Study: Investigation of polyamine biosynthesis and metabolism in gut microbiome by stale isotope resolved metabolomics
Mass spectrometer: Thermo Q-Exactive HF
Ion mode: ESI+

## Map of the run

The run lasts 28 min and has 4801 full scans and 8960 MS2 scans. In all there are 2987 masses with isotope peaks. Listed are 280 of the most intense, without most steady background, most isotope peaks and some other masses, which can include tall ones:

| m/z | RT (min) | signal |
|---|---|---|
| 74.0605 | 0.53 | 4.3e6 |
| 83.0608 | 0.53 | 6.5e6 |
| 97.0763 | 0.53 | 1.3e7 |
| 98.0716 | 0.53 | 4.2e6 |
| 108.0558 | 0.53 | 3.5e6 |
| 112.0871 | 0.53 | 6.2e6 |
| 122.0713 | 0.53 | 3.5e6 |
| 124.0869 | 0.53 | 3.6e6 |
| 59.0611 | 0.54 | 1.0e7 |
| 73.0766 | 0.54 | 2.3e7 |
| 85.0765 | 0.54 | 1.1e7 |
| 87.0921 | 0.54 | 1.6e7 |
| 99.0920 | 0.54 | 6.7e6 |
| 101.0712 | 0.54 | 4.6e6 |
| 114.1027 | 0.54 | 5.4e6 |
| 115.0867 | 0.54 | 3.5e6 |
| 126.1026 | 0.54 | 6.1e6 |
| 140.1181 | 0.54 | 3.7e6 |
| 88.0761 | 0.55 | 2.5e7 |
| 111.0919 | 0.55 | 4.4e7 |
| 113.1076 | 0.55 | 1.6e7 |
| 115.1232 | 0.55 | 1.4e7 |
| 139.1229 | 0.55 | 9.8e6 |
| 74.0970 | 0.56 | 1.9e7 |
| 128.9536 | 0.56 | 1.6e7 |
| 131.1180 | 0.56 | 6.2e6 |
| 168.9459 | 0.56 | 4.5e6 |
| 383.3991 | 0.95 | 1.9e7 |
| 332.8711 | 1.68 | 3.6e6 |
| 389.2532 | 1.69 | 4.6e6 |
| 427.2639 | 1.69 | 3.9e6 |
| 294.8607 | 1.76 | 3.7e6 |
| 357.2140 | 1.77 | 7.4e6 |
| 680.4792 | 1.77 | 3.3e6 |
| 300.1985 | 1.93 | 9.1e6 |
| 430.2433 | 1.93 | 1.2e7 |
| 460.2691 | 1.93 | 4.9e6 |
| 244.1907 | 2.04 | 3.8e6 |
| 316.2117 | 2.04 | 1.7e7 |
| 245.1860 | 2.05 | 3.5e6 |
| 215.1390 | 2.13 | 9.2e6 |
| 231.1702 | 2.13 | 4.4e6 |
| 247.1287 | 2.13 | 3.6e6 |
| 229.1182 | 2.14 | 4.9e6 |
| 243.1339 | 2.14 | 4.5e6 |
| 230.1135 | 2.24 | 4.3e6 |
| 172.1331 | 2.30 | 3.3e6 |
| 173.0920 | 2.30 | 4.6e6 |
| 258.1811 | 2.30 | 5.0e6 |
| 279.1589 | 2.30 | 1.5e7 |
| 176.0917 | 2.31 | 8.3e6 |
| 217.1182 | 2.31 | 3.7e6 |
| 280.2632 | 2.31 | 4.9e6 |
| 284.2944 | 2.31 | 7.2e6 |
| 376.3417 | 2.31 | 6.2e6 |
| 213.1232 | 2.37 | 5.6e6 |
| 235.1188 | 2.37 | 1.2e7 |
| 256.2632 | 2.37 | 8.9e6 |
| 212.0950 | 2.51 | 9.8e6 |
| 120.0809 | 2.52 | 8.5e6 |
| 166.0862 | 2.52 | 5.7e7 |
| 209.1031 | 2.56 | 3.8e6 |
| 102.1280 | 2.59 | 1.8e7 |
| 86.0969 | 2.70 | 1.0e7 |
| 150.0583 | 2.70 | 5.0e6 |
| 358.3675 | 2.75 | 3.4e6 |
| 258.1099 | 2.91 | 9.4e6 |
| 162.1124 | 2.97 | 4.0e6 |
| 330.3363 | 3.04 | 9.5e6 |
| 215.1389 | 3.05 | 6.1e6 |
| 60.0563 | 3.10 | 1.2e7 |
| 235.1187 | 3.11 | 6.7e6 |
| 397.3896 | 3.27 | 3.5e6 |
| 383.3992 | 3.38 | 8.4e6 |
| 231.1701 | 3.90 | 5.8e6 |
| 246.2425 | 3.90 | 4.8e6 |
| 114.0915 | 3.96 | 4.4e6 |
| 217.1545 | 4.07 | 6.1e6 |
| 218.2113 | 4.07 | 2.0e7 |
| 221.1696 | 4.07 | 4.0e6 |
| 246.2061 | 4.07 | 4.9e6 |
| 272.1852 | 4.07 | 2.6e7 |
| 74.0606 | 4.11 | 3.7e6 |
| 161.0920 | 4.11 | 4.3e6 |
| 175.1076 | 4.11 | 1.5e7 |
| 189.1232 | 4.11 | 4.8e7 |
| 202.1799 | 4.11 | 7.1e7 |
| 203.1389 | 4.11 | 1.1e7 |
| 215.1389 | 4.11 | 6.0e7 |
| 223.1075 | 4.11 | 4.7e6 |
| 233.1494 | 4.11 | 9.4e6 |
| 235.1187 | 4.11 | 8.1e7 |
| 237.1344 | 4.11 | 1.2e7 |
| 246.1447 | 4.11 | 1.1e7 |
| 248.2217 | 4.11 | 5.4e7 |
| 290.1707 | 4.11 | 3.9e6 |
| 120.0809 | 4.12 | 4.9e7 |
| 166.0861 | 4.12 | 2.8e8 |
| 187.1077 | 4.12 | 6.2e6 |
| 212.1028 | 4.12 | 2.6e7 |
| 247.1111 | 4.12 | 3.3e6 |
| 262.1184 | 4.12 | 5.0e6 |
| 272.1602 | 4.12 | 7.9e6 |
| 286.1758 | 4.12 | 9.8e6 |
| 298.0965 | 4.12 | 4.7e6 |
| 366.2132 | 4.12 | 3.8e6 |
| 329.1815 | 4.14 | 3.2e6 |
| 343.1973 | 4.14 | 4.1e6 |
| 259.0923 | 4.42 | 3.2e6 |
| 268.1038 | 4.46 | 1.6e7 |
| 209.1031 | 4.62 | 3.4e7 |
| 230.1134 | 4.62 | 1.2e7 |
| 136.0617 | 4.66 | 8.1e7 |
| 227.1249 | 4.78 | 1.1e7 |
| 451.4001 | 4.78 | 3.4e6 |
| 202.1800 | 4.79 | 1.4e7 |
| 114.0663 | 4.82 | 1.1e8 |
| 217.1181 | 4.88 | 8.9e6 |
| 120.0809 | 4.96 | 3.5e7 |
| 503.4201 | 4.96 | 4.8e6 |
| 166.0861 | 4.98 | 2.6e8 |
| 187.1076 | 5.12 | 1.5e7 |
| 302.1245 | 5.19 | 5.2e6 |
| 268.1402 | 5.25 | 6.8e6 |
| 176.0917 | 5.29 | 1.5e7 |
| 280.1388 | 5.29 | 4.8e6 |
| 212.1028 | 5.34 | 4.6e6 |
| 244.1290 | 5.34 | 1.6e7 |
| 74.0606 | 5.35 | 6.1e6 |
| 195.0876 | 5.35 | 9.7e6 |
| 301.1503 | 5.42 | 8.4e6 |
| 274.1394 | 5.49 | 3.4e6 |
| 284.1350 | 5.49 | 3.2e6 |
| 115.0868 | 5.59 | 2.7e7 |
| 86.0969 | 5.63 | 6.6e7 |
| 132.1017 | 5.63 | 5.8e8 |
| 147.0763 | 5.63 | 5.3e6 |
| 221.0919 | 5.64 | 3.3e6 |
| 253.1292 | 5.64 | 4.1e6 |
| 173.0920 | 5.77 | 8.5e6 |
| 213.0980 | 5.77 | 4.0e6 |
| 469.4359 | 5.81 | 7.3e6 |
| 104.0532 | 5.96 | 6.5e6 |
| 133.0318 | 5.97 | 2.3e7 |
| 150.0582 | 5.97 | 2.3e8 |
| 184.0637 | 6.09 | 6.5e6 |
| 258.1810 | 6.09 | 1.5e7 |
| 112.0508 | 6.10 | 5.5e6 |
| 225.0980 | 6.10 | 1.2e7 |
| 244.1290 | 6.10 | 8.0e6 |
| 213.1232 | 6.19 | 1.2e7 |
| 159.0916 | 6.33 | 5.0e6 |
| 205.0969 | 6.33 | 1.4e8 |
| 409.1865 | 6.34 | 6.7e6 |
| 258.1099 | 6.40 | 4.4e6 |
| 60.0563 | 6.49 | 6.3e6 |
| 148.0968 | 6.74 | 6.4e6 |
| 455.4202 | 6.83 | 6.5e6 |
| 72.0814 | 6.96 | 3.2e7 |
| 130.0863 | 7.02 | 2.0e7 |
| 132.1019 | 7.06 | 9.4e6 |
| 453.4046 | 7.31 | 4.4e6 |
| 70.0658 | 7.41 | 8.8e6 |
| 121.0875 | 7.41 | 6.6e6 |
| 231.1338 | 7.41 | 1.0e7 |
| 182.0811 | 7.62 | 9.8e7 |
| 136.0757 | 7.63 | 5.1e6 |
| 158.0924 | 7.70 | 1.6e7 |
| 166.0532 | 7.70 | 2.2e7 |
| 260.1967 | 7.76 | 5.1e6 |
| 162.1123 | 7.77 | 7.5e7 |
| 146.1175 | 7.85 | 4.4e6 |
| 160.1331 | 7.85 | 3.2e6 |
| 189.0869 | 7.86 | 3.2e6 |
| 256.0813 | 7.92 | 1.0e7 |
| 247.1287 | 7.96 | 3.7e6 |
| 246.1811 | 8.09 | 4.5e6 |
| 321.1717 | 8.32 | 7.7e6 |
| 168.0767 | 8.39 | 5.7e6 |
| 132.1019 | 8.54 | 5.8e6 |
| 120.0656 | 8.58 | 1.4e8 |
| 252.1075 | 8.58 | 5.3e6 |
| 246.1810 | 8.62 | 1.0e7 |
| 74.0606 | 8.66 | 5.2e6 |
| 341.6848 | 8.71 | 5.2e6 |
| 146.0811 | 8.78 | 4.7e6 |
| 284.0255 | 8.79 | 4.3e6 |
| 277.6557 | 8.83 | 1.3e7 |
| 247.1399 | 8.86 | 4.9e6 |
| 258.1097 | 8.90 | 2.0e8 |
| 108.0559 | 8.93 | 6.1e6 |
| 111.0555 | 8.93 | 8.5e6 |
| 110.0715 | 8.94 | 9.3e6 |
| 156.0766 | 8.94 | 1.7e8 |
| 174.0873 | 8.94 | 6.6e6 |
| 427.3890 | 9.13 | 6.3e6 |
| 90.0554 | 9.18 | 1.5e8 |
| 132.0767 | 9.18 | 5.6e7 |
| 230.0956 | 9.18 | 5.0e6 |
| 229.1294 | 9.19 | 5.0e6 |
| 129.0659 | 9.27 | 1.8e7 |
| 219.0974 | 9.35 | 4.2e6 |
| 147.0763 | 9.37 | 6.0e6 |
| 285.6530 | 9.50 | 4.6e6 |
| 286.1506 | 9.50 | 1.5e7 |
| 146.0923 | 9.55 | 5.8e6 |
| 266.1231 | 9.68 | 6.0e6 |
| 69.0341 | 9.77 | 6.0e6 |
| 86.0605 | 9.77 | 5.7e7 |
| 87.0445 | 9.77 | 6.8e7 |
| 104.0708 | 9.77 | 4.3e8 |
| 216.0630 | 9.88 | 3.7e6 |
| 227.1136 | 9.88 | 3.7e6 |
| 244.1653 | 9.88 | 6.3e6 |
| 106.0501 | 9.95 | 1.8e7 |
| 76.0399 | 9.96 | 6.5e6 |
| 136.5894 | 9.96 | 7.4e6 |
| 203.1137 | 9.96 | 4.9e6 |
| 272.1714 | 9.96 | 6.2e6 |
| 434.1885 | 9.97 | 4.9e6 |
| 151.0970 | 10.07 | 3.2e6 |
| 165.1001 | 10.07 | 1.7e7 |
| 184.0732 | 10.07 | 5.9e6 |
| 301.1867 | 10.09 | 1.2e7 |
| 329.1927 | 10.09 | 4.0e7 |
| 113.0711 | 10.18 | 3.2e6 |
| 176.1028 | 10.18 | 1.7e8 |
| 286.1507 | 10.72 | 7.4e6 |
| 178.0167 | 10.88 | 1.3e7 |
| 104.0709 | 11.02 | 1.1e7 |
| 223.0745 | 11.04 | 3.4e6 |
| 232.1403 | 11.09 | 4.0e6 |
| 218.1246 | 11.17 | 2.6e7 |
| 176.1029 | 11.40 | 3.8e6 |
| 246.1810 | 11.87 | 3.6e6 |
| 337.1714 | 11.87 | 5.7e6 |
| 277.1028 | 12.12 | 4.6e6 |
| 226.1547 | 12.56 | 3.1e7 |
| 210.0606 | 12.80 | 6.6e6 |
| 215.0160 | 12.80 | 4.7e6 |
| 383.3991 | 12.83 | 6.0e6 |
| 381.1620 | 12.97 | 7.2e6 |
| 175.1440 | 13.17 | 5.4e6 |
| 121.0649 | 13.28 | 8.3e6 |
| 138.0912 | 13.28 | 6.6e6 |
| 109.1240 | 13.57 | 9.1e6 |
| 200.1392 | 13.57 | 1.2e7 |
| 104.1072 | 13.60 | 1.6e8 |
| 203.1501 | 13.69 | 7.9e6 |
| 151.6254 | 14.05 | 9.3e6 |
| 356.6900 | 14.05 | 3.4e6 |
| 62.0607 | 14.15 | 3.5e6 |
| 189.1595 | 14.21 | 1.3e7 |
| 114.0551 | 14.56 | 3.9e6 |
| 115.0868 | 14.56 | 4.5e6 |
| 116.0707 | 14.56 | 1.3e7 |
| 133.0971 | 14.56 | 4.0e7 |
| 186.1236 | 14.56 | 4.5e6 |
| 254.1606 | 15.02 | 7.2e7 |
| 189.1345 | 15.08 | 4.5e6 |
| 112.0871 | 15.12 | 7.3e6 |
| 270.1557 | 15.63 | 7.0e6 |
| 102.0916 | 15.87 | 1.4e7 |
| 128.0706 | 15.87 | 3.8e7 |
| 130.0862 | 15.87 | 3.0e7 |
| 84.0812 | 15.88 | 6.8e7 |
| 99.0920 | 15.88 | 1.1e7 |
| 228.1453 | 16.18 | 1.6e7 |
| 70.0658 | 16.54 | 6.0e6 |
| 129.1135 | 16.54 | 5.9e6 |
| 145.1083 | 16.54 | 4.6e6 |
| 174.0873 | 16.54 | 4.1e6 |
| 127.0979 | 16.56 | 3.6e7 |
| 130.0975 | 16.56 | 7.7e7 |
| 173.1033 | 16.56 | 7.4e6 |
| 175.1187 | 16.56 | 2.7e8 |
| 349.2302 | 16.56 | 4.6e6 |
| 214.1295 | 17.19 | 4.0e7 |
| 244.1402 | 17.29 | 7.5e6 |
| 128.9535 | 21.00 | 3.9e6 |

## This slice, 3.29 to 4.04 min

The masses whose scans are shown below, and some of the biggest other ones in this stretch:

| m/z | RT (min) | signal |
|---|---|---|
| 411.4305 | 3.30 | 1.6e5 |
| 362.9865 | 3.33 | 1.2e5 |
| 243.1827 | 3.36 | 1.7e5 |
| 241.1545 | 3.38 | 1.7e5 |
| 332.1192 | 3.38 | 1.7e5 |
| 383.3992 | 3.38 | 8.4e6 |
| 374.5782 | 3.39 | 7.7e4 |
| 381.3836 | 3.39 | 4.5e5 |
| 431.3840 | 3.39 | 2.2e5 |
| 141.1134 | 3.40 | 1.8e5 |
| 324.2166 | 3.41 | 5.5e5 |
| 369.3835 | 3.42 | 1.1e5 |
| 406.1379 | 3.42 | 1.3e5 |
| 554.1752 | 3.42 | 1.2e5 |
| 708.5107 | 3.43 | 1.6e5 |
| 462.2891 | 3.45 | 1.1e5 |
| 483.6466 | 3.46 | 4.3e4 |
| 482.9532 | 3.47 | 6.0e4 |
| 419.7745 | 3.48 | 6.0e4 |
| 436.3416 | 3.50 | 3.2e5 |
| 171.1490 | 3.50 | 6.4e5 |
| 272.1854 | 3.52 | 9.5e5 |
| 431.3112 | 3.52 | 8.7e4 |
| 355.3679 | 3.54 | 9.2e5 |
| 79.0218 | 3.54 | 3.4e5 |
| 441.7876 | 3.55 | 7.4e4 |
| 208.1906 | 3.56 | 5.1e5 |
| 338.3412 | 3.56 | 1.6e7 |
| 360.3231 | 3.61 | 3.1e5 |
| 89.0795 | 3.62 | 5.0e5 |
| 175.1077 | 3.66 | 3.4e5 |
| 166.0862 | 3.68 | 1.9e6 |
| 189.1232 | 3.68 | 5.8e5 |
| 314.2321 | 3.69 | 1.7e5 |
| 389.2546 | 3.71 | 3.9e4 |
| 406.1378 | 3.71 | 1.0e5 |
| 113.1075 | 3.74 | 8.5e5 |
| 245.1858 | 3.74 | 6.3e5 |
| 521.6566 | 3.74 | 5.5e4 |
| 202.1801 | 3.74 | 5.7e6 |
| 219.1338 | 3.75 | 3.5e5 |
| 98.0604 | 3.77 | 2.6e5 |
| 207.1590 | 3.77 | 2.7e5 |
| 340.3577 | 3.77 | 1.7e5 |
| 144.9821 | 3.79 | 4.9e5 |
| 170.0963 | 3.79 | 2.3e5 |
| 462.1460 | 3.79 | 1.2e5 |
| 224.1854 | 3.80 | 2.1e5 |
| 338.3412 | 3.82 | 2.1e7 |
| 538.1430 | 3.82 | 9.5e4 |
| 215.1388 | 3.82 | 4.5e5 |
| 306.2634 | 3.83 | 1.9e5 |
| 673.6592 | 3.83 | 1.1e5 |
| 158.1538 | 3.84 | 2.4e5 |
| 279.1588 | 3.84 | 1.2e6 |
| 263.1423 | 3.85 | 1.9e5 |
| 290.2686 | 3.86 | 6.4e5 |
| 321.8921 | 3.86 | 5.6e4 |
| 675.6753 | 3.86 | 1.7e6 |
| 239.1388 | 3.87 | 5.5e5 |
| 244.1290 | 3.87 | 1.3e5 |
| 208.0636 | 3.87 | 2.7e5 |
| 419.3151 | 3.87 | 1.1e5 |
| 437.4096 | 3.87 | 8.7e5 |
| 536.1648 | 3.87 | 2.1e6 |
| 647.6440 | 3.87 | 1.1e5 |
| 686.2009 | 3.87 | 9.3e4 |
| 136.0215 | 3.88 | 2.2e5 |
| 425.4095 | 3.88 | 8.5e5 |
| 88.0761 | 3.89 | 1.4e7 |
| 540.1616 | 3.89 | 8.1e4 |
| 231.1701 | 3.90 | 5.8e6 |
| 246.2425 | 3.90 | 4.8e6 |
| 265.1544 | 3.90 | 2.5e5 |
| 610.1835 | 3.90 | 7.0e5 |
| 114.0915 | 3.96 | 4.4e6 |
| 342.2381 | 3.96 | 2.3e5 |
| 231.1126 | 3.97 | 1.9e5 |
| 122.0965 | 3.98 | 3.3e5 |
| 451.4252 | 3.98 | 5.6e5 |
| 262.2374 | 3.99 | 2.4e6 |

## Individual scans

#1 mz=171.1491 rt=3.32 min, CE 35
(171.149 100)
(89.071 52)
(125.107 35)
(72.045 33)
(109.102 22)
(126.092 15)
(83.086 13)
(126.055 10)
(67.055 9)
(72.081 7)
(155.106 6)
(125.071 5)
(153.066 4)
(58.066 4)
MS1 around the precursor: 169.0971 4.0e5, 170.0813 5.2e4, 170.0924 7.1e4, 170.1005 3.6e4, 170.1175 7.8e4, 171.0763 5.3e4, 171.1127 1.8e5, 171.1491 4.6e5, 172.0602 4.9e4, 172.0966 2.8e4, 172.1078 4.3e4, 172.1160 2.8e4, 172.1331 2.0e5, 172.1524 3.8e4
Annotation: Ion formula C9H19N2O+; adduct and structure open.
Ranked candidates for C9H18N2O [M+H]+: 11% 3-Cyclohexyl-1,1-dimethylurea, CN(C)C(=O)NC1CCCCC1 | 89% none of these
Peak formulas, by exact mass: 171.149 C9H19N2O+ precursor | 126.092 C7H12NO+ (C2H7N lost) | 125.107 C7H13N2+ (C2H6O lost) | 109.102 C8H13+ (CH6N2O lost) | 89.071 C3H9N2O+ (C6H10 lost) | 83.086 C6H11+ (C3H8N2O lost) | 72.081 C4H10N+ (C5H9NO lost) | 72.045 C3H6NO+ (C6H13N lost) | 67.055 C5H7+ (C4H12N2O lost) | 58.066 C3H8N+ (C6H11NO lost)

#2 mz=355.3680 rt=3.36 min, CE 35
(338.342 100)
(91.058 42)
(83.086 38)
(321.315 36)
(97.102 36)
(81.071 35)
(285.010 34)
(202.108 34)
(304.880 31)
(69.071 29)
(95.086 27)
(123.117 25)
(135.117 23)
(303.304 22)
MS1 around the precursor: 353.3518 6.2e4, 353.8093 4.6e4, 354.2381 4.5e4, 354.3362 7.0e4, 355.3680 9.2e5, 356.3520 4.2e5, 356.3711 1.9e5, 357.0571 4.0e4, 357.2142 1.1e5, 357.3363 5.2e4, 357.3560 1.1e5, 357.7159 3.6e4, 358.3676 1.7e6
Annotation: Ion formula C22H47N2O+; adduct and structure open.
Peak formulas, by exact mass: 338.342 C22H44NO+ (NH3 lost) | 135.117 C10H15+ | 123.117 C9H15+ | 97.102 C7H13+ | 95.086 C7H11+ | 83.086 C6H11+ | 81.071 C6H9+ | 69.071 C5H9+

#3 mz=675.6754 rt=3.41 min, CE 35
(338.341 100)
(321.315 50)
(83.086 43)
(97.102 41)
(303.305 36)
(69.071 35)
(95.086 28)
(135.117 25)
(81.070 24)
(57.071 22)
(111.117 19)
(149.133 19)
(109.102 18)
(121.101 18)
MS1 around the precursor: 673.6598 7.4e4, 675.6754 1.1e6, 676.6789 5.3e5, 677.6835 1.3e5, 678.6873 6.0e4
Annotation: Ion formula C44H87N2O2+; adduct and structure open. Class: Fatty Acyls.
Peak formulas, by exact mass: 338.341 C22H44NO+ | 321.315 C22H41O+ | 303.305 C22H39+ | 149.133 C11H17+ | 135.117 C10H15+ | 121.101 C9H13+ | 111.117 C8H15+ | 109.102 C8H13+ | 97.102 C7H13+ | 95.086 C7H11+ | 83.086 C6H11+ | 81.070 C6H9+ | 69.071 C5H9+ | 57.071 C4H9+

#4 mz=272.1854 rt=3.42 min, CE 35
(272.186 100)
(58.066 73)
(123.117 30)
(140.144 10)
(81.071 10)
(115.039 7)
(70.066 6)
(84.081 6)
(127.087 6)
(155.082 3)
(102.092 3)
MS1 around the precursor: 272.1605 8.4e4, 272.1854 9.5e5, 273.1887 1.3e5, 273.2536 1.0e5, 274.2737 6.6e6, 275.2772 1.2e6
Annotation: Ion C14H26NO4+, likely [M+H]+ of C14H25NO4; structure open. Class: Fatty Acyls.
Ranked candidates for C14H25NO4 [M+H]+: 25% COC(=O)CCC(=O)OC1CC(C)(C)NC(C)(C)C1 | 23% CC1(C)CC(OC(=O)CCCC(=O)O)CC(C)(C)N1 | 4% CC(CC(=O)OC1CC(C)(C)NC(C)(C)C1)C(=O)O | 48% none of these
Peak formulas, by exact mass: 272.186 C14H26NO4+ precursor | 140.144 C9H18N+ (C5H8O4 lost) | 123.117 C9H15+ (C5H11NO4 lost) | 115.039 C5H7O3+ (C9H19NO lost) | 102.092 C5H12NO+ (C9H14O3 lost) | 84.081 C5H10N+ (C9H16O4 lost) | 81.071 C6H9+ (C8H17NO4 lost) | 70.066 C4H8N+ | 58.066 C3H8N+

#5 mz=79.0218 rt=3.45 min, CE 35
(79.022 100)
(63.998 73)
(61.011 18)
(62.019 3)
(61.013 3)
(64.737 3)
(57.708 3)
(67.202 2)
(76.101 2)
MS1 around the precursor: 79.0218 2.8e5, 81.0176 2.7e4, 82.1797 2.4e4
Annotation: Best ion formula, uncertain: C2H7OS+.
Ranked candidates for C2H6OS [M+H]+: 41% Dimethyl sulfoxide, C[S+](C)[O-] | 4% 2-Mercaptoethanol, OCCS | 55% none of these
Peak formulas, by exact mass: 79.022 C2H7OS+ precursor | 61.011 C2H5S+ (H2O lost)

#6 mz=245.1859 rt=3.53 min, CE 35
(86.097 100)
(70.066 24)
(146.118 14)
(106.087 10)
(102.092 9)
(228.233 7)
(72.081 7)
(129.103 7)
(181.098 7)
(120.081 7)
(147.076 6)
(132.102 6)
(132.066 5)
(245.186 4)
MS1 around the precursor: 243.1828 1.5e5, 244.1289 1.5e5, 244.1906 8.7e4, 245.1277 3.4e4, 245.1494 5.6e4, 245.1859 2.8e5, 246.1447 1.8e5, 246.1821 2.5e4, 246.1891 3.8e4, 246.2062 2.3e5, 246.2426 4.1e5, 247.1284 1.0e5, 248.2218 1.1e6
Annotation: Ion C12H25N2O3+, likely [M+H]+ of C12H24N2O3; structure open. Class: Carboxylic acids and derivatives.
Peak formulas, by exact mass: 245.186 C12H25N2O3+ precursor | 147.076 C5H11N2O3+ (C7H14 lost) | 146.118 C7H16NO2+ (C5H9NO lost) | 132.102 C6H14NO2+ (C6H11NO lost) | 132.066 C5H10NO3+ (C7H15N lost) | 129.103 C6H13N2O+ (C6H12O2 lost) | 120.081 C8H10N+ | 106.087 C4H12NO2+ (C8H13NO lost) | 102.092 C5H12NO+ (C7H13NO2 lost) | 86.097 C5H12N+ (C7H13NO3 lost) | 72.081 C4H10N+ (C8H15NO3 lost) | 70.066 C4H8N+ (C8H17NO3 lost)

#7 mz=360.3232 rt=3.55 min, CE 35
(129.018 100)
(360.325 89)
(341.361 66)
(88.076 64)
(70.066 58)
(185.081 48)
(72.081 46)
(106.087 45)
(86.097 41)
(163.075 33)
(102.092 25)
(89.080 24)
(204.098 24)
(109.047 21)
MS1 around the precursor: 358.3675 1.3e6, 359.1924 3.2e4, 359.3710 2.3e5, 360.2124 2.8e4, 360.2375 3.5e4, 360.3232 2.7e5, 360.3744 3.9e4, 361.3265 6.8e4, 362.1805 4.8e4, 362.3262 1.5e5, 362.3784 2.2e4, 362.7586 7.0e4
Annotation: Ion formula C22H43NNaO+; adduct and structure open. Another ion of the same compound would help confirm this.

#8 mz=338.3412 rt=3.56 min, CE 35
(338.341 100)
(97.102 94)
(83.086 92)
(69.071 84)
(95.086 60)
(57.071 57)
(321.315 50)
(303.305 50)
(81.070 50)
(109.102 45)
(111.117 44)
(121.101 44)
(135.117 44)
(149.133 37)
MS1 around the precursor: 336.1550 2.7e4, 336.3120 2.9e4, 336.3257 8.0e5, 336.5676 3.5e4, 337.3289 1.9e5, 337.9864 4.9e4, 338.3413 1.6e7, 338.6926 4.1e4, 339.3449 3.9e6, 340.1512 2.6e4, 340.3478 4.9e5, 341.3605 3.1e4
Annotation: Ion formula C22H44NO+; adduct and structure open. Class: Fatty Acyls. May be an in-source fragment.
Peak formulas, by exact mass: 338.341 C22H44NO+ precursor | 321.315 C22H41O+ (NH3 lost) | 303.305 C22H39+ (H2O + NH3 lost) | 149.133 C11H17+ | 135.117 C10H15+ | 121.101 C9H13+ | 111.117 C8H15+ | 109.102 C8H13+ | 97.102 C7H13+ | 95.086 C7H11+ | 83.086 C6H11+ | 81.070 C6H9+ | 69.071 C5H9+ | 57.071 C4H9+

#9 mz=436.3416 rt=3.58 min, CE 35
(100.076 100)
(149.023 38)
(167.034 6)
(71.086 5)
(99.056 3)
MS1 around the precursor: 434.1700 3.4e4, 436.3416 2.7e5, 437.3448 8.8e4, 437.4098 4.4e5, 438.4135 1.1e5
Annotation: Ion formula C26H46NO4+; adduct and structure open.
Peak formulas, by exact mass: 167.034 C8H7O4+ | 149.023 C8H5O3+ | 71.086 C5H11+

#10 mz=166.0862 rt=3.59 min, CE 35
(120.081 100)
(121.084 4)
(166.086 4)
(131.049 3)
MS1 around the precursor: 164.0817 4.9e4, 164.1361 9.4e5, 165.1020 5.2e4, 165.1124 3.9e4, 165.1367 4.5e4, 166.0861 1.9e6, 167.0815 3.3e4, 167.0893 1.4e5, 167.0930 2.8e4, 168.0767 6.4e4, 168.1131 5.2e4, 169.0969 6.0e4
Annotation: Best structure, with high confidence: Phenylalanine, NC(Cc1ccccc1)C(=O)O (C9H11NO2, [M+H]+). Class: Carboxylic acids and derivatives.
Ranked candidates for C9H11NO2 [M+H]+: 93% Phenylalanine, NC(Cc1ccccc1)C(=O)O | 7% none of these
Peak formulas, by exact mass: 166.086 C9H12NO2+ precursor | 120.081 C8H10N+ phenylalanine immonium

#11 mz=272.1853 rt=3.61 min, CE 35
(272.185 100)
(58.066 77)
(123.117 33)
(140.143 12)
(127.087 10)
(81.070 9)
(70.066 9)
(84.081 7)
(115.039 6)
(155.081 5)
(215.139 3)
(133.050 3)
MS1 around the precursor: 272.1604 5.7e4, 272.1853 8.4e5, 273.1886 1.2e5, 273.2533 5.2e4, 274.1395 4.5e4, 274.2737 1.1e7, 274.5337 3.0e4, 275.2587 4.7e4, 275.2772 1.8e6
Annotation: Ion C14H26NO4+, likely [M+H]+ of C14H25NO4; structure open.
Ranked candidates for C14H25NO4 [M+H]+: 41% CC1(C)CC(OC(=O)CCCC(=O)O)CC(C)(C)N1 | 22% COC(=O)CCC(=O)OC1CC(C)(C)NC(C)(C)C1 | 6% CC(CC(=O)OC1CC(C)(C)NC(C)(C)C1)C(=O)O | 31% none of these
Peak formulas, by exact mass: 272.185 C14H26NO4+ precursor | 140.143 C9H18N+ (C5H8O4 lost) | 123.117 C9H15+ (C5H11NO4 lost) | 115.039 C5H7O3+ (C9H19NO lost) | 84.081 C5H10N+ (C9H16O4 lost) | 81.070 C6H9+ (C8H17NO4 lost) | 70.066 C4H8N+ | 58.066 C3H8N+

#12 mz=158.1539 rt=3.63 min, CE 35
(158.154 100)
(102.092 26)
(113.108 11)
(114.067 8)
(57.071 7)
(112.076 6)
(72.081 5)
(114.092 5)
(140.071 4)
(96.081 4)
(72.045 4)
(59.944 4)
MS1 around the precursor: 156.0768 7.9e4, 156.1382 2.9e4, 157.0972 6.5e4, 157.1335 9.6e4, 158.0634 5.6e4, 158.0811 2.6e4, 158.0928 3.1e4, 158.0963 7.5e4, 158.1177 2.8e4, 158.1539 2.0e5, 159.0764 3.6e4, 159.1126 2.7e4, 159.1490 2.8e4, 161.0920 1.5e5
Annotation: Ion formula C9H20NO+; adduct and structure open.
Ranked candidates for C9H19NO [M+H]+: 29% N,N-dibutylformamide, CCCCN(C=O)CCCC | 71% none of these
Peak formulas, by exact mass: 158.154 C9H20NO+ precursor | 114.092 C6H12NO+ (C3H8 lost) | 102.092 C5H12NO+ (C4H8 lost) | 96.081 C6H10N+ | 72.081 C4H10N+ (C5H10O lost) | 72.045 C3H6NO+ (C6H14 lost) | 57.071 C4H9+ (C5H11NO lost)

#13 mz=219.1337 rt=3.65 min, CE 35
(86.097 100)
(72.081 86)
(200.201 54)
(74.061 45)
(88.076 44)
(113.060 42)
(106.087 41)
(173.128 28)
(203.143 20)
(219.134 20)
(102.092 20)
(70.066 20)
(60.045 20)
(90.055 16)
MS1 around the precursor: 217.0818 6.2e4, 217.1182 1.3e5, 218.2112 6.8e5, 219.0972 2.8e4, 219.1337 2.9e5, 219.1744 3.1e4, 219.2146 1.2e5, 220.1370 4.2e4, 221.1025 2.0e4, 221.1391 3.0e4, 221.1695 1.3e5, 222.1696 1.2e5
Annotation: Ion C9H19N2O4+, likely [M+H]+ of C9H18N2O4; structure open. Class: Carboxylic acids and derivatives.
Peak formulas, by exact mass: 219.134 C9H19N2O4+ precursor | 173.128 C8H17N2O2+ (CH2O2 lost) | 113.060 C6H9O2+ (C3H10N2O2 lost) | 106.087 C4H12NO2+ (C5H7NO2 lost) | 102.092 C5H12NO+ (C4H7NO3 lost) | 90.055 C3H8NO2+ (C6H11NO2 lost) | 88.076 C4H10NO+ (C5H9NO3 lost) | 86.097 C5H12N+ (C4H7NO4 lost) | 74.061 C3H8NO+ (C6H11NO3 lost) | 72.081 C4H10N+ (C5H9NO4 lost) | 70.066 C4H8N+ (C5H11NO4 lost) | 60.045 C2H6NO+ (C7H13NO3 lost)

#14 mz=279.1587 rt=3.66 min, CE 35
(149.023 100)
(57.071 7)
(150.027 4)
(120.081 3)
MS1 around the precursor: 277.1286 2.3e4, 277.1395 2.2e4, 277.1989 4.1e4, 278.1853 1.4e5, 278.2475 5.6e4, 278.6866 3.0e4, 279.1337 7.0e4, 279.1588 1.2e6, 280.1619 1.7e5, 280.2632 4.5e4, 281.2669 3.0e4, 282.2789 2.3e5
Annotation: Ion C16H23O4+, likely [M+H]+ of C16H22O4; structure open. Class: Benzene and substituted derivatives.
Peak formulas, by exact mass: 149.023 C8H5O3+ (C8H18O lost) | 57.071 C4H9+

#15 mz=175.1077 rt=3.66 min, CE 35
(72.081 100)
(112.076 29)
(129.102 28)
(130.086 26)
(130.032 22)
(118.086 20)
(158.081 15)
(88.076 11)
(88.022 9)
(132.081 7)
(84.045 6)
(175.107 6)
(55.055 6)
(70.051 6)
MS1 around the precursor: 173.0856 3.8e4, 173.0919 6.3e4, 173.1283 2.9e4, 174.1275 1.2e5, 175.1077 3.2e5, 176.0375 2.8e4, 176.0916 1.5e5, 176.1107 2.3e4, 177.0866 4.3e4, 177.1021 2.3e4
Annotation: Tentatively Gly-Val, CC(C)C(NC(=O)CN)C(=O)O or a related isomer (C7H14N2O3, [M+H]+). Class: Carboxylic acids and derivatives.
Peak formulas, by exact mass: 175.107 C7H15N2O3+ precursor | 158.081 C7H12NO3+ (NH3 lost) | 130.086 C6H12NO2+ (CH3NO lost) | 129.102 C6H13N2O+ (CH2O2 lost) | 118.086 C5H12NO2+ (C2H3NO lost) | 112.076 C6H10NO+ (CH5NO2 lost) | 88.076 C4H10NO+ (C3H5NO2 lost) | 84.045 C4H6NO+ (C3H9NO2 lost) | 72.081 C4H10N+ (C3H5NO3 lost) | 55.055 C4H7+ (C3H8N2O3 lost)

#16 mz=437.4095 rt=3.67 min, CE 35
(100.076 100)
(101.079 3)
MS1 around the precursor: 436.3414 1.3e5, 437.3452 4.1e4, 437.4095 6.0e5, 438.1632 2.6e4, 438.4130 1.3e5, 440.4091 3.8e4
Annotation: Best ion formula, uncertain: C27H53N2O2+.
Peak formulas, by exact mass: 100.076 C5H10NO+

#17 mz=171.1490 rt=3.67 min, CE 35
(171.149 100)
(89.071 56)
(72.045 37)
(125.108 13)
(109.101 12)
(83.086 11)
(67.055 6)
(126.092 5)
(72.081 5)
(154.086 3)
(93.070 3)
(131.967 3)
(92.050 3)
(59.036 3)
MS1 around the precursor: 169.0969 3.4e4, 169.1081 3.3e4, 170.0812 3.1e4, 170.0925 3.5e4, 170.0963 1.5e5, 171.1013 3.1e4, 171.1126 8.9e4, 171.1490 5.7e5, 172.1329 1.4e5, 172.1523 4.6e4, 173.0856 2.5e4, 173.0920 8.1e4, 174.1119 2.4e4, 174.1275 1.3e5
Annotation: Ion C9H19N2O+, likely [M+H]+ of C9H18N2O; structure open.
Ranked candidates for C9H18N2O [M+H]+: 35% 3-Cyclohexyl-1,1-dimethylurea, CN(C)C(=O)NC1CCCCC1 | 65% none of these
Peak formulas, by exact mass: 171.149 C9H19N2O+ precursor | 126.092 C7H12NO+ (C2H7N lost) | 125.108 C7H13N2+ (C2H6O lost) | 109.101 C8H13+ (CH6N2O lost) | 93.070 C7H9+ | 92.050 C6H6N+ | 89.071 C3H9N2O+ (C6H10 lost) | 83.086 C6H11+ (C3H8N2O lost) | 72.081 C4H10N+ (C5H9NO lost) | 72.045 C3H6NO+ (C6H13N lost) | 67.055 C5H7+ (C4H12N2O lost)

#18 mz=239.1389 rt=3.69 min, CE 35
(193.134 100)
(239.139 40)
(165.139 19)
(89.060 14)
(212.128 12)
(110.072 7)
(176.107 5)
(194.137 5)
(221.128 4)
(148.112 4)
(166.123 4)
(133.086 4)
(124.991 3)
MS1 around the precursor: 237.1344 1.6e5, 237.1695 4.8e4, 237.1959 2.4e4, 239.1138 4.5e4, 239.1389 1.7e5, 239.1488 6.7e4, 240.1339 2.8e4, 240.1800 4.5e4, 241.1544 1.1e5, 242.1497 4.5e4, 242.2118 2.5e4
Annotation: Ion formula C12H19N2O3+; adduct and structure open. Class: Carboxylic acids and derivatives.
Ranked candidates for C12H18N2O3 [M+H]+: 4% O=C(O)C1C2CNCC(C2)C2CCCC(=O)N21 | 4% 2-amino-6-(2-formyl-5-methylpyrrol-1-yl)hexanoic acid, Cc1ccc(C=O)n1CCCCC(N)C(=O)O (in silico) | 3% O=C(O)C1CC2(CN1)CC1(CCCC1)NC2=O | 89% none of these
Peak formulas, by exact mass: 239.139 C12H19N2O3+ precursor | 212.128 C11H18NO3+ (HCN lost) | 193.134 C11H17N2O+ (CH2O2 lost) | 176.107 C11H14NO+ (CH5NO2 lost) | 166.123 C10H16NO+ (C2H3NO2 lost) | 165.139 C10H17N2+ (C2H2O3 lost) | 148.112 C10H14N+ (C2H5NO3 lost)

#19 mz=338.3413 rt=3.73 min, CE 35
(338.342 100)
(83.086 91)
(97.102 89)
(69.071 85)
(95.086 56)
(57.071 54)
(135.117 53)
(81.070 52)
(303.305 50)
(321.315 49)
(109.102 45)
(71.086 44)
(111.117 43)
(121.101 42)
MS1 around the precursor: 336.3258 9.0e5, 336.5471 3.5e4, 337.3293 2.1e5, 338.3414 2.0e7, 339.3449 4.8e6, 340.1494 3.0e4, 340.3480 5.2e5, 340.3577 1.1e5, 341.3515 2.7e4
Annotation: Ion formula C22H44NO+; adduct and structure open. Class: Fatty Acyls. May be an in-source fragment.
Peak formulas, by exact mass: 338.342 C22H44NO+ precursor | 321.315 C22H41O+ (NH3 lost) | 303.305 C22H39+ (H2O + NH3 lost) | 135.117 C10H15+ | 121.101 C9H13+ | 111.117 C8H15+ | 109.102 C8H13+ | 97.102 C7H13+ | 95.086 C7H11+ | 83.086 C6H11+ | 81.070 C6H9+ | 71.086 C5H11+ | 69.071 C5H9+ | 57.071 C4H9+

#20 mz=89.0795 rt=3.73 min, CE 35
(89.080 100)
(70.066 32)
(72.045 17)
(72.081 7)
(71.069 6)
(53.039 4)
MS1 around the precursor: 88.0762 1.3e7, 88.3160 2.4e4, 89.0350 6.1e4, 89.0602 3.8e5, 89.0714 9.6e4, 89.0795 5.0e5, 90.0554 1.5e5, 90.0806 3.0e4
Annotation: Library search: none. No confident formula. The spectrum may be mixed.

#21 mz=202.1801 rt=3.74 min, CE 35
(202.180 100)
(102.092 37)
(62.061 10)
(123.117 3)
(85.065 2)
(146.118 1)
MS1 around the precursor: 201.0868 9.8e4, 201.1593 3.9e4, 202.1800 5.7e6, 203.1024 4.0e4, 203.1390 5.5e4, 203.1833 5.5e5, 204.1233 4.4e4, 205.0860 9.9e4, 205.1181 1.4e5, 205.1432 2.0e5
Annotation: [M+H]+, C11H23NO2, CC1(C)CC(O)CC(C)(C)N1CCO, 4-Hydroxy-1-(2-hydroxyethyl)-2,2,6,6-tetramethylpiperidine [level 2].
Peak formulas, by exact mass: 202.180 C11H24NO2+ precursor | 146.118 C7H16NO2+ (C4H8 lost) | 123.117 C9H15+ | 102.092 C5H12NO+ (C6H12O lost) | 85.065 C5H9O+ (C6H15NO lost) | 62.061 C2H8NO+ (C9H16O lost)

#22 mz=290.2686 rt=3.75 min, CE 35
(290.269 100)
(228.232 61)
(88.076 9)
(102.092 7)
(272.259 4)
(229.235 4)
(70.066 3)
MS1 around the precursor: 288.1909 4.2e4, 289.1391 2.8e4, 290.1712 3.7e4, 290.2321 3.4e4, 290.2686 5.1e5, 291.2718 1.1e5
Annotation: Ion C16H36NO3+, likely [M+H]+ of C16H35NO3; structure open.
Ranked candidates for C16H35NO3 [M+H]+: 23% N,N-bis(2-hydroxyethyl)dodecan-1-amine oxide, CCCCCCCCCCCC[N+]([O-])(CCO)CCO | 21% 2-[decyl-[2-(2-hydroxyethoxy)ethyl]amino]ethanol, CCCCCCCCCCN(CCO)CCOCCO | 5% 1-[bis(2-hydroxyethyl)amino]dodecan-2-ol, CCCCCCCCCCC(O)CN(CCO)CCO | 51% none of these
Peak formulas, by exact mass: 290.269 C16H36NO3+ precursor | 272.259 C16H34NO2+ (H2O lost) | 228.232 C14H30NO+ (C2H6O2 lost) | 102.092 C5H12NO+ (C11H24O2 lost) | 88.076 C4H10NO+ | 70.066 C4H8N+

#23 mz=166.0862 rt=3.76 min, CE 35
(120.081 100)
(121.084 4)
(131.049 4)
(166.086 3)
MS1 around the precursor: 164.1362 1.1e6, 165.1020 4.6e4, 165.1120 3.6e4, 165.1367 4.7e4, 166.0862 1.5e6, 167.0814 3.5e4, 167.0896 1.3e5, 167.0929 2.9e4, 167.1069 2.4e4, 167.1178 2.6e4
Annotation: Putatively Phenylalanine (C9H11NO2, [M+H]+): NC(Cc1ccccc1)C(=O)O. Class: Organic acids and derivatives > Carboxylic acids and derivatives.
Peak formulas, by exact mass: 166.086 C9H12NO2+ precursor | 131.049 C9H7O+ (H2O + NH3 lost) | 120.081 C8H10N+ (CH2O2 lost)

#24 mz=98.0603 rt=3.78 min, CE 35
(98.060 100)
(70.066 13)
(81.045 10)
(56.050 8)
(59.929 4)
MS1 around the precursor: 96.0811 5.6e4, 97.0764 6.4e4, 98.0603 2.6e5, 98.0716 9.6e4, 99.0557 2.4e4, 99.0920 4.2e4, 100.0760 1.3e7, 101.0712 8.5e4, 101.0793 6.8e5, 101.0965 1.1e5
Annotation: Best ion formula, uncertain: C5H8NO+. May be an in-source fragment.
Peak formulas, by exact mass: 98.060 C5H8NO+ precursor | 70.066 C4H8N+ (CO lost) | 56.050 C3H6N+ (C2H2O lost)

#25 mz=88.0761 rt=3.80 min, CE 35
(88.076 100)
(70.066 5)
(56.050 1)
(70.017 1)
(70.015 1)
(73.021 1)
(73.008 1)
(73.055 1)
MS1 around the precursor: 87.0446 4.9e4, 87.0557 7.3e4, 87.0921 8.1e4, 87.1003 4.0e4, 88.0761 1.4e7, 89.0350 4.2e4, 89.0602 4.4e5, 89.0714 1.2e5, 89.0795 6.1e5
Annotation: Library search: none. No confident formula. Losses from the precursor: H2O to 70.066, CH4O to 56.050. Fragments with one fitting formula: 70.066 C4H8N+. Possible markers: 70.066 (proline immonium).

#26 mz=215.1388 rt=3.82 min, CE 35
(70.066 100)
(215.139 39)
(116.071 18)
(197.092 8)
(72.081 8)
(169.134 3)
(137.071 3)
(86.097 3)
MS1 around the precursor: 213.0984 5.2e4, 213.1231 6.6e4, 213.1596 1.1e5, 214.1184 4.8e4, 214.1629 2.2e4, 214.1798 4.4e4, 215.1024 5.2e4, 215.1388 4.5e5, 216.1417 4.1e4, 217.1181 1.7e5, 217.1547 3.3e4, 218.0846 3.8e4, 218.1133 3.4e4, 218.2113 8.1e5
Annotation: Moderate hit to H-Pro-Val-OH, CC(C)C(NC(=O)C1CCCN1)C(=O)O; C10H18N2O3 as [M+H]+. The formula is firmer than the structure. Compound class: Carboxylic acids and derivatives.
Peak formulas, by exact mass: 215.139 C10H19N2O3+ precursor | 169.134 C9H17N2O+ (CH2O2 lost) | 116.071 C5H10NO2+ (C5H9NO lost) | 86.097 C5H12N+ (C5H7NO3 lost) | 72.081 C4H10N+ (C6H9NO3 lost) | 70.066 C4H8N+ (C6H11NO3 lost)

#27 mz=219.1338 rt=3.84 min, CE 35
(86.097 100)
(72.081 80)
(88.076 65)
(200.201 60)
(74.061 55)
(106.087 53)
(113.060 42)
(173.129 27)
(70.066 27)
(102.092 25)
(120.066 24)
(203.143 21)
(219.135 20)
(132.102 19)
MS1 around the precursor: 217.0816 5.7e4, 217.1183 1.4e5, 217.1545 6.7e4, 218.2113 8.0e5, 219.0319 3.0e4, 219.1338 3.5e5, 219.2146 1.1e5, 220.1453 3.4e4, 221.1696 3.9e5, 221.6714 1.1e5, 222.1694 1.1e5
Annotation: Ion C9H19N2O4+, likely [M+H]+ of C9H18N2O4; structure open. Class: Carboxylic acids and derivatives.
Peak formulas, by exact mass: 219.135 C9H19N2O4+ precursor | 173.129 C8H17N2O2+ (CH2O2 lost) | 132.102 C6H14NO2+ (C3H5NO2 lost) | 120.066 C4H10NO3+ (C5H9NO lost) | 113.060 C6H9O2+ (C3H10N2O2 lost) | 106.087 C4H12NO2+ (C5H7NO2 lost) | 102.092 C5H12NO+ (C4H7NO3 lost) | 88.076 C4H10NO+ (C5H9NO3 lost) | 86.097 C5H12N+ (C4H7NO4 lost) | 74.061 C3H8NO+ (C6H11NO3 lost) | 72.081 C4H10N+ (C5H9NO4 lost) | 70.066 C4H8N+ (C5H11NO4 lost)

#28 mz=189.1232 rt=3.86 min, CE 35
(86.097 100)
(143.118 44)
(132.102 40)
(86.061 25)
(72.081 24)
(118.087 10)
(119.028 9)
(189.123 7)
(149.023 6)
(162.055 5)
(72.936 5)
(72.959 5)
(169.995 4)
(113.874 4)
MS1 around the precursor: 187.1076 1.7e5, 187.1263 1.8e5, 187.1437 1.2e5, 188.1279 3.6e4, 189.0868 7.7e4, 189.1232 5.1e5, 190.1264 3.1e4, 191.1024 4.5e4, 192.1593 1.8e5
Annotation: Ion C8H17N2O3+, likely [M+H]+ of C8H16N2O3; structure open. Class: Carboxylic acids and derivatives.
Ranked candidates for C8H16N2O3 [M+H]+: 13% Gly-Ile, CCC(C)C(NC(=O)CN)C(=O)O | 12% Gly-Leu, CC(C)CC(NC(=O)CN)C(=O)O | 75% none of these
Peak formulas, by exact mass: 189.123 C8H17N2O3+ precursor | 143.118 C7H15N2O+ (CH2O2 lost) | 132.102 C6H14NO2+ (C2H3NO lost) | 118.087 C5H12NO2+ (C3H5NO lost) | 86.097 C5H12N+ (C3H5NO3 lost) | 86.061 C4H8NO+ (C4H9NO2 lost) | 72.081 C4H10N+ (C4H7NO3 lost)

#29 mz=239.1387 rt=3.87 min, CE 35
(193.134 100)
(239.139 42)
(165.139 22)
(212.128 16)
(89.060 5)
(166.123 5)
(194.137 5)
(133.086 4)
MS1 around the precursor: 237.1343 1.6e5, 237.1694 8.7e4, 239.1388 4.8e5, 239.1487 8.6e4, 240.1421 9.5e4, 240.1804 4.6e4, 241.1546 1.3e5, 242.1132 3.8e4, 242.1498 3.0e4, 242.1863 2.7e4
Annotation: Ion formula C12H19N2O3+; adduct and structure open.
Ranked candidates for C12H18N2O3 [M+H]+: 4% O=C(O)C1C2CNCC(C2)C2CCCC(=O)N21 | 4% 2-amino-6-(2-formyl-5-methylpyrrol-1-yl)hexanoic acid, Cc1ccc(C=O)n1CCCCC(N)C(=O)O (in silico) | 3% O=C(O)C1CC2(CN1)CC1(CCCC1)NC2=O | 89% none of these
Peak formulas, by exact mass: 239.139 C12H19N2O3+ precursor | 212.128 C11H18NO3+ (HCN lost) | 193.134 C11H17N2O+ (CH2O2 lost) | 166.123 C10H16NO+ (C2H3NO2 lost) | 165.139 C10H17N2+ (C2H2O3 lost)

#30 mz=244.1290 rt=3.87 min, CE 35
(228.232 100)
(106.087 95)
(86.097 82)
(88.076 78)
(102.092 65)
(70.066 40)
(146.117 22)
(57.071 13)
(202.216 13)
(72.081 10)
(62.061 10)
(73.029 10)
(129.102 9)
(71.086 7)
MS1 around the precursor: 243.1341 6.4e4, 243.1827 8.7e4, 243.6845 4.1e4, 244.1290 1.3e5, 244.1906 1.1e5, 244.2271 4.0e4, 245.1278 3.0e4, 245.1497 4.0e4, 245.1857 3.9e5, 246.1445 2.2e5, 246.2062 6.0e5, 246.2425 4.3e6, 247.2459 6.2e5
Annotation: Best ion formula, uncertain: C10H18N3O4+. The spectrum may be mixed.
Peak formulas, by exact mass: 146.117 C7H16NO2+ (C3H2N2O2 lost) | 129.102 C6H13N2O+ (C4H5NO3 lost) | 106.087 C4H12NO2+ (C6H6N2O2 lost) | 102.092 C5H12NO+ (C5H6N2O3 lost) | 88.076 C4H10NO+ (C6H8N2O3 lost) | 86.097 C5H12N+ (C5H6N2O4 lost) | 73.029 C3H5O2+ (C7H13N3O2 lost) | 72.081 C4H10N+ (C6H8N2O4 lost) | 71.086 C5H11+ (C5H7N3O4 lost) | 70.066 C4H8N+ (C6H10N2O4 lost) | 62.061 C2H8NO+ (C8H10N2O3 lost) | 57.071 C4H9+ (C6H9N3O4 lost)

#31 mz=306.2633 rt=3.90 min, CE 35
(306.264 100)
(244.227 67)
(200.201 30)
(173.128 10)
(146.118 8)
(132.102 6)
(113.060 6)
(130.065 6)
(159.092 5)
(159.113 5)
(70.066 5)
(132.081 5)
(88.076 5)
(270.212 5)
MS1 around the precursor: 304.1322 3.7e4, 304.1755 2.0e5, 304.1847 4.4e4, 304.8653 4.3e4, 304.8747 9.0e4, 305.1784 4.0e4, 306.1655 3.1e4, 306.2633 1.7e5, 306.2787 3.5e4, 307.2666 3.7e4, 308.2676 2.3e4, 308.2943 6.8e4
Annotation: Tentatively 2-[2-[2-(2-hydroxyethoxy)ethyl-octylamino]ethoxy]ethanol, CCCCCCCCN(CCOCCO)CCOCCO (C16H35NO4, [M+H]+).
Ranked candidates for C16H35NO4 [M+H]+: 54% 2-[2-[2-(2-hydroxyethoxy)ethyl-octylamino]ethoxy]ethanol, CCCCCCCCN(CCOCCO)CCOCCO | 46% none of these
Peak formulas, by exact mass: 306.264 C16H36NO4+ precursor | 244.227 C14H30NO2+ (C2H6O2 lost) | 200.201 C12H26NO+ (C4H10O3 lost) | 146.118 C7H16NO2+ (C9H20O2 lost) | 132.102 C6H14NO2+ (C10H22O2 lost) | 113.060 C6H9O2+ | 88.076 C4H10NO+ | 70.066 C4H8N+

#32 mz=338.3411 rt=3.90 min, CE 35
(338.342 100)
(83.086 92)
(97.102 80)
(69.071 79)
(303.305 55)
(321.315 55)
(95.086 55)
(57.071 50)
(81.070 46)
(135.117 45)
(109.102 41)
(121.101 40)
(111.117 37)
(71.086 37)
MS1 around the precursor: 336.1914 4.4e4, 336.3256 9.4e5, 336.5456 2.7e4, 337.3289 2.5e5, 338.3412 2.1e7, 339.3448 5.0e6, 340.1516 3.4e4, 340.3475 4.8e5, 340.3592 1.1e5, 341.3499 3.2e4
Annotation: C22H43NO, seen as [M+H]+: FA 22:1 amide. (fatty acid amide).
Peak formulas, by exact mass: 338.342 C22H44NO+ precursor | 321.315 C22H41O+ (NH3 lost) | 303.305 C22H39+ (H2O + NH3 lost) | 135.117 C10H15+ | 121.101 C9H13+ | 111.117 C8H15+ | 109.102 C8H13+ | 97.102 C7H13+ | 95.086 C7H11+ | 83.086 C6H11+ | 81.070 C6H9+ | 71.086 C5H11+ | 69.071 C5H9+ | 57.071 C4H9+

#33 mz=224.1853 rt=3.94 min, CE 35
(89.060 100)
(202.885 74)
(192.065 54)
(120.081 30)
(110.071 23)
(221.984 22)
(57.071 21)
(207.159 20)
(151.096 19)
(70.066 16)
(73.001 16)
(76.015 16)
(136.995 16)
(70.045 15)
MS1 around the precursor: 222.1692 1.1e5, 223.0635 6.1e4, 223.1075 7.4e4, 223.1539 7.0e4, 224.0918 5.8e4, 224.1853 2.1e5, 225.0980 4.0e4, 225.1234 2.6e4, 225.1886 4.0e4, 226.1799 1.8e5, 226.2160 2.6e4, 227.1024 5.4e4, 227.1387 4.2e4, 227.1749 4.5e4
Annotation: Best ion formula, uncertain: C10H26NO4+.

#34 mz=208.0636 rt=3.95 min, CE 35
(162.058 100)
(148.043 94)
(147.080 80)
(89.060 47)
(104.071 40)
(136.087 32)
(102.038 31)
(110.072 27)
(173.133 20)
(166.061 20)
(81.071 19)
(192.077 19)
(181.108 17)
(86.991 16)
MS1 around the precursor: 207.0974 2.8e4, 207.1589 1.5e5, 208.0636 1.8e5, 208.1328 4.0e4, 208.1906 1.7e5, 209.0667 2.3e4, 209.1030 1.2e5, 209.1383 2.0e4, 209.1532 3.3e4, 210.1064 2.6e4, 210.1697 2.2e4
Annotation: Ion formula C7H14NO4S+; adduct and structure open. Class: Carboxylic acids and derivatives.
Peak formulas, by exact mass: 162.058 C6H12NO2S+ (CH2O2 lost) | 148.043 C5H10NO2S+ (C2H4O2 lost) | 104.071 C4H10NO2+ (C3H4O2S lost) | 102.038 C4H8NS+ (C3H6O4 lost) | 89.060 C4H9O2+ (C3H5NO2S lost) | 86.991 C3H3OS+ (C4H11NO3 lost) | 81.071 C6H9+ (CH5NO4S lost)

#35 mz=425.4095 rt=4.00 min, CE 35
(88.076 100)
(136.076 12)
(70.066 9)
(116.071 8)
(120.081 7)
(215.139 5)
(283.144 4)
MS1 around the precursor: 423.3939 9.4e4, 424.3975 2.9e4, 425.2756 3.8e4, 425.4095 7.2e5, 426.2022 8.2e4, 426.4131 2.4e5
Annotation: Best formula C26H52N2O2 as [M+H]+; not identified further.
Peak formulas, by exact mass: 136.076 C8H10NO+ | 120.081 C8H10N+ | 116.071 C5H10NO2+ | 88.076 C4H10NO+ | 70.066 C4H8N+

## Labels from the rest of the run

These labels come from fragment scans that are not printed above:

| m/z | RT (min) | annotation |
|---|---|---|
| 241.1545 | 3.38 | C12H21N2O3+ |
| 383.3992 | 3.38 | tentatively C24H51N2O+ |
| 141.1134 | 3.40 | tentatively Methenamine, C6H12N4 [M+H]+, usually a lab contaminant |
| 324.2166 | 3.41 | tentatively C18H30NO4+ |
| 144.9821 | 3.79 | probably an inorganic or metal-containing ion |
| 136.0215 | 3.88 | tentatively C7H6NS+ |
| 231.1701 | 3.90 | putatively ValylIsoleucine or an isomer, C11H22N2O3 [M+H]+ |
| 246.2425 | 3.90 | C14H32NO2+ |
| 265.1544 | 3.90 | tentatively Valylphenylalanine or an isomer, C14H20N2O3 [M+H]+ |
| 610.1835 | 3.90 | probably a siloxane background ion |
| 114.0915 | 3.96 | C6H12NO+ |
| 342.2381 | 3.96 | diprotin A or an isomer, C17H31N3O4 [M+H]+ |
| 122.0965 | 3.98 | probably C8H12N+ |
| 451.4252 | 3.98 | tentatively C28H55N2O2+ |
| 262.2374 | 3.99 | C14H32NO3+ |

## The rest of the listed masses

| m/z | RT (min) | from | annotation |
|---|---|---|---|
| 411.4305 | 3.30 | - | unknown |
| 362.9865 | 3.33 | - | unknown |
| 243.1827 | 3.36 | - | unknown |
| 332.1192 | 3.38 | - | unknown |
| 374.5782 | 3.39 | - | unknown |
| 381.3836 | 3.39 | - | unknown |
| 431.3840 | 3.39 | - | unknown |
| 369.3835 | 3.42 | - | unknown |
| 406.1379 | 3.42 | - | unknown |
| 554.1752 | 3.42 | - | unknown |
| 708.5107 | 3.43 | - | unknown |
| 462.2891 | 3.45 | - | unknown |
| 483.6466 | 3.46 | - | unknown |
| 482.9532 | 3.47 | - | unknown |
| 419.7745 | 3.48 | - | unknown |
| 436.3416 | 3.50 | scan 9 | C26H46NO4+ |
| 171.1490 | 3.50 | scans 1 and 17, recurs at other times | probably C9H18N2O [M+H]+ (perhaps background, or a peak's tail) |
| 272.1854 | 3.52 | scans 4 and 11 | probably C14H25NO4 [M+H]+ |
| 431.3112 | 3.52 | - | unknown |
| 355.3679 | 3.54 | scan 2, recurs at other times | C22H47N2O+ (perhaps background, or a peak's tail) |
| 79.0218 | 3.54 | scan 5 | tentatively C2H7OS+ |
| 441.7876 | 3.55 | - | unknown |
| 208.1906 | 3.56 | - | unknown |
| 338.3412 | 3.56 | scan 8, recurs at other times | C22H44NO+ (perhaps background, or a peak's tail) |
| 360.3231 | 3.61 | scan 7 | probably C22H43NNaO+ |
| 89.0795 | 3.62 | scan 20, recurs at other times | unknown (perhaps background, or a peak's tail) |
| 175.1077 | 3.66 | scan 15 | tentatively Gly-Val or an isomer, C7H14N2O3 [M+H]+ |
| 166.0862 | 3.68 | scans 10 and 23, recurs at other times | Phenylalanine, C9H11NO2 [M+H]+ (perhaps background, or a peak's tail) |
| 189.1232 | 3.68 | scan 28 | probably C8H16N2O3 [M+H]+ |
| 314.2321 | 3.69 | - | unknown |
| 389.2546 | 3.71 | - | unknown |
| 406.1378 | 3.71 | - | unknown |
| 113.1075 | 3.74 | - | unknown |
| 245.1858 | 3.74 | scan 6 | probably C12H24N2O3 [M+H]+ |
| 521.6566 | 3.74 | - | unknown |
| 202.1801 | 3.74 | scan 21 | putatively 4-Hydroxy-1-(2-hydroxyethyl)-2,2,6,6-tetramethylpiperidine, C11H23NO2 [M+H]+, usually a lab contaminant |
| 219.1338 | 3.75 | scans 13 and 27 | probably C9H18N2O4 [M+H]+ |
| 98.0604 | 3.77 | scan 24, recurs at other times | tentatively C5H8NO+ (perhaps background, or a peak's tail) |
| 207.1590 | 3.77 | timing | probably an in-source fragment of the molecule that gives 224.1854 (tentatively C10H26NO4+) |
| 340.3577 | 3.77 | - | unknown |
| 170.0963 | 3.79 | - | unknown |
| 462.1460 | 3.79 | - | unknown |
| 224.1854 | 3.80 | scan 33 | tentatively C10H26NO4+ |
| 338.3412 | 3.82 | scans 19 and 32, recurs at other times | putatively FA 22:1 amide, C22H43NO [M+H]+, usually a lab contaminant (perhaps background, or a peak's tail) |
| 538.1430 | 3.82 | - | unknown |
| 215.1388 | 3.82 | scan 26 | tentatively H-Pro-Val-OH or an isomer, C10H18N2O3 [M+H]+ |
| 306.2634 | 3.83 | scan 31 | tentatively 2-[2-[2-(2-hydroxyethoxy)ethyl-octylamino]ethoxy]ethanol, C16H35NO4 [M+H]+, usually a lab contaminant |
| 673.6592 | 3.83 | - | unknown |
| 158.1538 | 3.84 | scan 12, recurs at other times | C9H20NO+ (perhaps background, or a peak's tail) |
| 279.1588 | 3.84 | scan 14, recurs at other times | probably C16H22O4 [M+H]+ (perhaps background, or a peak's tail) |
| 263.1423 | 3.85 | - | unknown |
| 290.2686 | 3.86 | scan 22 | probably C16H35NO3 [M+H]+ |
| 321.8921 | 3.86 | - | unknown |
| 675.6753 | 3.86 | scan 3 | C44H87N2O2+ |
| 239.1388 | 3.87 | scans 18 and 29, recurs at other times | C12H19N2O3+ (perhaps background, or a peak's tail) |
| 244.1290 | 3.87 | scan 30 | tentatively C10H18N3O4+ (the spectrum may be mixed) |
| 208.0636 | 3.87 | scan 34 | C7H14NO4S+ |
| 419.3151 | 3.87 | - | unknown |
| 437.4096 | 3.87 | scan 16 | tentatively C27H53N2O2+ |
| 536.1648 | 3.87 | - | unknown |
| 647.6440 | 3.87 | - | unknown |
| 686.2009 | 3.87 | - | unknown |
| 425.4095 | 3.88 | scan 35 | probably C26H52N2O2 [M+H]+ |
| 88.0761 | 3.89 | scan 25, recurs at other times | unknown (perhaps background, or a peak's tail) |
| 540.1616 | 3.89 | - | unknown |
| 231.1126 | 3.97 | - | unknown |